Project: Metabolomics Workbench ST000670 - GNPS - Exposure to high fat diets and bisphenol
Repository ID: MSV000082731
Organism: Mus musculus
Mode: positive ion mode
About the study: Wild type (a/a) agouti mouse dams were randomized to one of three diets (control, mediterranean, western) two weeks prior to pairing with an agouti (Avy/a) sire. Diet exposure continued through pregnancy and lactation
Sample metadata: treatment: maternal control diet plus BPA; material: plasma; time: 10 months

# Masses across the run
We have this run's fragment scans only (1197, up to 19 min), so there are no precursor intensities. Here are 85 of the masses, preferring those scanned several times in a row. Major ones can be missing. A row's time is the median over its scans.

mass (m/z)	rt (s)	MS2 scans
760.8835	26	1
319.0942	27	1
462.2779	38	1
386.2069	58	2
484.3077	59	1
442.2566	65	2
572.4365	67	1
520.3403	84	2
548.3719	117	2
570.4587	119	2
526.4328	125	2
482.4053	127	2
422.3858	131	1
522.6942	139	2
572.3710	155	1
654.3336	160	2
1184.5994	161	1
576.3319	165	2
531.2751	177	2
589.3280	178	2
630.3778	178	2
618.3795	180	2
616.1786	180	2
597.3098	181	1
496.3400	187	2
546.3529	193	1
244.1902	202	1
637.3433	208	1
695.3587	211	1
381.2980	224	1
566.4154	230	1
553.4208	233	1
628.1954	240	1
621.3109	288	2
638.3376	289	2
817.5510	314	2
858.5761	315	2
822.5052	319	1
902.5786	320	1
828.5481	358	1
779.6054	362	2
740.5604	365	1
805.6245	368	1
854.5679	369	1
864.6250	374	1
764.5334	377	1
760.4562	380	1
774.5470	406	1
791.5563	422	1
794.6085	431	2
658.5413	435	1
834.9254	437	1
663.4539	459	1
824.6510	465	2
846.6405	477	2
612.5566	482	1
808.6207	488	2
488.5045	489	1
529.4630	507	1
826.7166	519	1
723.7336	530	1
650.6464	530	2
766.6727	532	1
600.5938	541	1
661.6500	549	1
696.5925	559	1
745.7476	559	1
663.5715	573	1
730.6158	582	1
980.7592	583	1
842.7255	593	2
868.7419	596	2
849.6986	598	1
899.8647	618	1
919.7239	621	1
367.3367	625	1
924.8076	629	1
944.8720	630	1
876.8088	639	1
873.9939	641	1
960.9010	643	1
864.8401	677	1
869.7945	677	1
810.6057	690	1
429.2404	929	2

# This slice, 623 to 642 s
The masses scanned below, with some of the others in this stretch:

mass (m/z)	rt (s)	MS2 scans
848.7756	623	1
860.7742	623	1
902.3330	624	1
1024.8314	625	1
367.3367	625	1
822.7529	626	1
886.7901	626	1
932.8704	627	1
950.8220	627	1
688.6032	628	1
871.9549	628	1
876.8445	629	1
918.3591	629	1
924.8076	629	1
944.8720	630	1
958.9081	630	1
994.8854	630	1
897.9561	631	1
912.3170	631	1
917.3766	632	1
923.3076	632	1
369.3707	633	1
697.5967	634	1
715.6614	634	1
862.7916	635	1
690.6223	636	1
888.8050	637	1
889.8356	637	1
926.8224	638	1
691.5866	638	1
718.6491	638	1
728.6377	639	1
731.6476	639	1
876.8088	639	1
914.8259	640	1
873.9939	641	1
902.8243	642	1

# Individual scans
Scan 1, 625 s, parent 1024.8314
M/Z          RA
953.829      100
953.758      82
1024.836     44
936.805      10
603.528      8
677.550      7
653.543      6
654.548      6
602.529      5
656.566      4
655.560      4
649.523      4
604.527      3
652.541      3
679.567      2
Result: C67H110NO6+; most likely C67H106O6 as [M+NH4]+. No structure assigned. A better scan would help confirm this. Confidence 0.70.
Assigned peaks: 602.529 C42H68NO+; 654.548 C42H72NO4+; 656.566 C42H74NO4+; 677.550 C45H73O4+; 936.805 C60H106NO6+ (C7H4 lost); 953.758 C63H101O6+ (C4H9N lost); 953.829 C65H109O4+ (C2HNO2 lost); 1024.836 C67H110NO6+ precursor

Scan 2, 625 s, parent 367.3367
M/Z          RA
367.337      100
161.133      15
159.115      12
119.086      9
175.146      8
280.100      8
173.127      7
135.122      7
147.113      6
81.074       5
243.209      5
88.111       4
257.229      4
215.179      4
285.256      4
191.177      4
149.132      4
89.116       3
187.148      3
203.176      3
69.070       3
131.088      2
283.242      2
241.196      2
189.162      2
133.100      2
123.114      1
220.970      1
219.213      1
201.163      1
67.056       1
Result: Ion formula probably C27H43+.

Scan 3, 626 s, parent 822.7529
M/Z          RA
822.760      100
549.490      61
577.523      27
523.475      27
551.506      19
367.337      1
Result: [M+NH4]+ of TG 48:1, C51H96O6 (rule-based lipid annotation).
Assigned peaks: 523.475 C33H63O4+; 549.490 C35H65O4+; 551.506 C35H67O4+; 577.523 C37H69O4+; 822.760 C51H100NO6+ precursor

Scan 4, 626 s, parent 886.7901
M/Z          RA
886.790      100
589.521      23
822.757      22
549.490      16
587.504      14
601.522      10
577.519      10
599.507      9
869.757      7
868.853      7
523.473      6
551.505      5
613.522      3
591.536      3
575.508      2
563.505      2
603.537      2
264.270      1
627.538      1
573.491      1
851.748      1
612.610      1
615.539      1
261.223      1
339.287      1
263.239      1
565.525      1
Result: The ion is C56H104NO6+. Confidence 0.99.
Assigned peaks: 264.270 C18H34N+; 523.473 C33H63O4+; 549.490 C35H65O4+; 551.505 C35H67O4+; 563.505 C36H67O4+; 573.491 C37H65O4+; 575.508 C37H67O4+; 577.519 C37H69O4+; 587.504 C38H67O4+; 589.521 C38H69O4+; 591.536 C38H71O4+; 599.507 C39H67O4+; 601.522 C39H69O4+; 603.537 C39H71O4+; 612.610 C42H78NO+; 613.522 C40H69O4+; 627.538 C41H71O4+; 822.757 C51H100NO6+ (C5H4 lost); 851.748 C56H99O5+ (H2O + NH3 lost); 869.757 C56H101O6+ (NH3 lost); 886.790 C56H104NO6+ precursor

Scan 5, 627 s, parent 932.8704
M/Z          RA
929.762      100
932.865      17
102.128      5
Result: Ion formula probably C59H114NO6+. A better scan would help confirm this. Much of the strong signal is not assigned to this ion.

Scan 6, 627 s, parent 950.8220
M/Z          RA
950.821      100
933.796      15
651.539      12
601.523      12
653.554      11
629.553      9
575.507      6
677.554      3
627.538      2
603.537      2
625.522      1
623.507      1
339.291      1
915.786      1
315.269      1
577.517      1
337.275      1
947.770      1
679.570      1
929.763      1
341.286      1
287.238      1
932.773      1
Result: Lipid: TG 58:7 (C61H104O6, [M+NH4]+).
Assigned peaks: 315.269 C22H35O+; 337.275 C21H37O3+; 339.291 C21H39O3+; 575.507 C37H67O4+; 577.517 C37H69O4+; 601.523 C39H69O4+; 603.537 C39H71O4+; 623.507 C41H67O4+; 625.522 C41H69O4+; 627.538 C41H71O4+; 629.553 C41H73O4+; 651.539 C43H71O4+; 653.554 C43H73O4+; 677.554 C45H73O4+; 679.570 C45H75O4+; 915.786 C61H103O5+ (H2O + NH3 lost); 933.796 C61H105O6+ (NH3 lost); 950.821 C61H108NO6+ precursor

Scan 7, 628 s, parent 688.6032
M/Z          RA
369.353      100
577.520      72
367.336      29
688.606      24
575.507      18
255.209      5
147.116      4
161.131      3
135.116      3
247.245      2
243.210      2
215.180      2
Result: The ion is C47H78NO2+. Confidence 0.99.
Assigned peaks: 147.116 C11H15+; 255.209 C19H27+; 367.336 C27H43+; 369.353 C27H45+; 688.606 C47H78NO2+ precursor

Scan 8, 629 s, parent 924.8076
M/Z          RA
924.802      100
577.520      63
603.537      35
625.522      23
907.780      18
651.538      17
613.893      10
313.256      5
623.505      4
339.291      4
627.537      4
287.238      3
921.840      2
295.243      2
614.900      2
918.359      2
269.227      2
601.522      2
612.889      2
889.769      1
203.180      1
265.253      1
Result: Lipid: TG 56:6 (C59H102O6, [M+NH4]+).
Assigned peaks: 287.238 C20H31O+; 339.291 C21H39O3+; 577.520 C37H69O4+; 603.537 C39H71O4+; 623.505 C41H67O4+; 625.522 C41H69O4+; 627.537 C41H71O4+; 651.538 C43H71O4+; 907.780 C59H103O6+ (NH3 lost); 924.802 C59H106NO6+ precursor

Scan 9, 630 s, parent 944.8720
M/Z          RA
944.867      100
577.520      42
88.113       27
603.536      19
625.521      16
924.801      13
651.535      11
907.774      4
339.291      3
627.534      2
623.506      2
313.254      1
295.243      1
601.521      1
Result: The ion is C60H114NO6+. Confidence 0.93. Class: Glycerolipids.
Assigned peaks: 339.291 C21H39O3+; 577.520 C37H69O4+; 603.536 C39H71O4+; 944.867 C60H114NO6+ precursor

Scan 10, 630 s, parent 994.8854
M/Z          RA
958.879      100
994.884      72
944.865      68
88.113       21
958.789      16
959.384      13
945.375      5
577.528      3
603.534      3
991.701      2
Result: Ion formula probably C64H116NO6+.

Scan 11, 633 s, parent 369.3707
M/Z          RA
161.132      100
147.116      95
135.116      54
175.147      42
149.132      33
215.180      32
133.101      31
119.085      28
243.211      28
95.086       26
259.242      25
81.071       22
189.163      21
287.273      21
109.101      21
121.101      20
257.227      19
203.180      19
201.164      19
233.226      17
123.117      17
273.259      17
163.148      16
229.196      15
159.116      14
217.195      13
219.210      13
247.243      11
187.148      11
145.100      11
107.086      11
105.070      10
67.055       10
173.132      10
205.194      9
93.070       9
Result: Low-mass fragments fit 109.101 C8H13+, 107.086 C8H11+, 105.070 C8H9+, 95.086 C7H11+, 93.070 C7H9+, 81.071 C6H9+, 67.055 C5H7+. Formula candidates: C24H49O2+, score 0.31.

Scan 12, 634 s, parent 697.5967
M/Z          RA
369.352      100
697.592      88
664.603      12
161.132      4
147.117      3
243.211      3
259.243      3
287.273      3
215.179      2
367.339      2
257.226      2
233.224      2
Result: Probably CE 22:6, C49H76O2, as [M+H]+. Confidence 0.73.
Assigned peaks: 369.352 C27H45+; 697.592 C49H77O2+ precursor

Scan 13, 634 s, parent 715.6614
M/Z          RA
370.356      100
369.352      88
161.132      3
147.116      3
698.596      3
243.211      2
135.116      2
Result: Formula candidates: C42H87N2O6+, score 0.14.

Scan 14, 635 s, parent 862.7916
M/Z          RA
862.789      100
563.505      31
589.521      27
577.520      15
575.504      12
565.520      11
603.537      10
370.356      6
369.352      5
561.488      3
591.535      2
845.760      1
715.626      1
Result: [M+NH4]+ of TG 51:2, C54H100O6 (rule-based lipid annotation). Sum composition; the individual chains are not resolved.
Assigned peaks: 369.352 C27H45+; 561.488 C36H65O4+; 563.505 C36H67O4+; 565.520 C36H69O4+; 575.504 C37H67O4+; 577.520 C37H69O4+; 589.521 C38H69O4+; 591.535 C38H71O4+; 603.537 C39H71O4+; 845.760 C54H101O6+ (NH3 lost); 862.789 C54H104NO6+ precursor

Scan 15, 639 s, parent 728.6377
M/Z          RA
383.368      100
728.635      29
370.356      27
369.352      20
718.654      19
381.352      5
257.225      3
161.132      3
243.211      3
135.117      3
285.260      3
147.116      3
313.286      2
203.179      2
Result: [M+NH4]+ of C50H78O2; a weak lead is SE 28:1/22:6, CCC=CCC=CCC=CCC=CCC=CCC=CCCC(=O)OC1CCC2(C)C(=CCC3C2CCC2(C)C(C(C)CCC(C)C(C)C)CCC32)C1 or something close to it. Confidence 0.62. Class: Steroids and steroid derivatives.
Assigned peaks: 369.352 C27H45+; 381.352 C28H45+; 383.368 C28H47+; 728.635 C50H82NO2+ precursor

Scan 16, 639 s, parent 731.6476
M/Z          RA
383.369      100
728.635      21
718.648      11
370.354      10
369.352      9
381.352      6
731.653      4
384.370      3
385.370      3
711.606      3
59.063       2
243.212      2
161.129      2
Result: Ion formula probably C49H83N2O2+. This ion alone may not settle the call. Confidence 0.64.
Assigned peaks: 369.352 C27H45+; 381.352 C28H45+; 383.369 C28H47+; 731.653 C49H83N2O2+ precursor

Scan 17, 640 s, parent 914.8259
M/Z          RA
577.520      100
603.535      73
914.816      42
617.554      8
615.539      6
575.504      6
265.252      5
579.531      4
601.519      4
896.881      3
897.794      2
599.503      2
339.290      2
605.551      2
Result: C58H108NO6+; most likely C58H104O6 as [M+NH4]+. No structure assigned. Confidence 0.94. Class: Glycerolipids.
Assigned peaks: 265.252 C18H33O+; 575.504 C37H67O4+; 577.520 C37H69O4+; 579.531 C37H71O4+; 601.519 C39H69O4+; 603.535 C39H71O4+; 615.539 C40H71O4+; 617.554 C40H73O4+; 914.816 C58H108NO6+ precursor

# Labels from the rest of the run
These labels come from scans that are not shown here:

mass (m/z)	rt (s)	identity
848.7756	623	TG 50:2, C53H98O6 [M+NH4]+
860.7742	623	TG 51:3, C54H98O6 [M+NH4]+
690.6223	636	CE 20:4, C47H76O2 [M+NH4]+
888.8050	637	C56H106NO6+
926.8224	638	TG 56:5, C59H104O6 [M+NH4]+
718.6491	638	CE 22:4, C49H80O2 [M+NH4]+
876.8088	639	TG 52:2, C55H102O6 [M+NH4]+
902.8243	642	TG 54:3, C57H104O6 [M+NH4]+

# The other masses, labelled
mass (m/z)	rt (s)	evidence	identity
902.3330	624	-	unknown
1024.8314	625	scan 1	probably C67H106O6 [M+NH4]+
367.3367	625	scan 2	tentatively C27H43+
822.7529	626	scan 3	TG 48:1, C51H96O6 [M+NH4]+
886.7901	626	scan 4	C56H104NO6+
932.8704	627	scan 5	tentatively C59H114NO6+ (the spectrum may be mixed)
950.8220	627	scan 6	TG 58:7, C61H104O6 [M+NH4]+
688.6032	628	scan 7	C47H78NO2+
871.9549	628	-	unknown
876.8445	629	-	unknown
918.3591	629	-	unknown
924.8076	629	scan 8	TG 56:6, C59H102O6 [M+NH4]+
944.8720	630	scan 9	C60H114NO6+
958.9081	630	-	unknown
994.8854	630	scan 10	tentatively C64H116NO6+
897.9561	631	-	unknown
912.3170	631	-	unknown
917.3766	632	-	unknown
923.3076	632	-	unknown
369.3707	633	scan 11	unknown
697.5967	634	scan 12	likely CE 22:6, C49H76O2 [M+H]+
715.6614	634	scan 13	unknown
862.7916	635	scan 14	TG 51:2, C54H100O6 [M+NH4]+
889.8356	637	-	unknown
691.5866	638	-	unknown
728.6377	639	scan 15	tentatively SE 28:1/22:6 or an isomer, C50H78O2 [M+NH4]+
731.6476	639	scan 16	tentatively C49H83N2O2+
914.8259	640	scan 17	probably C58H104O6 [M+NH4]+
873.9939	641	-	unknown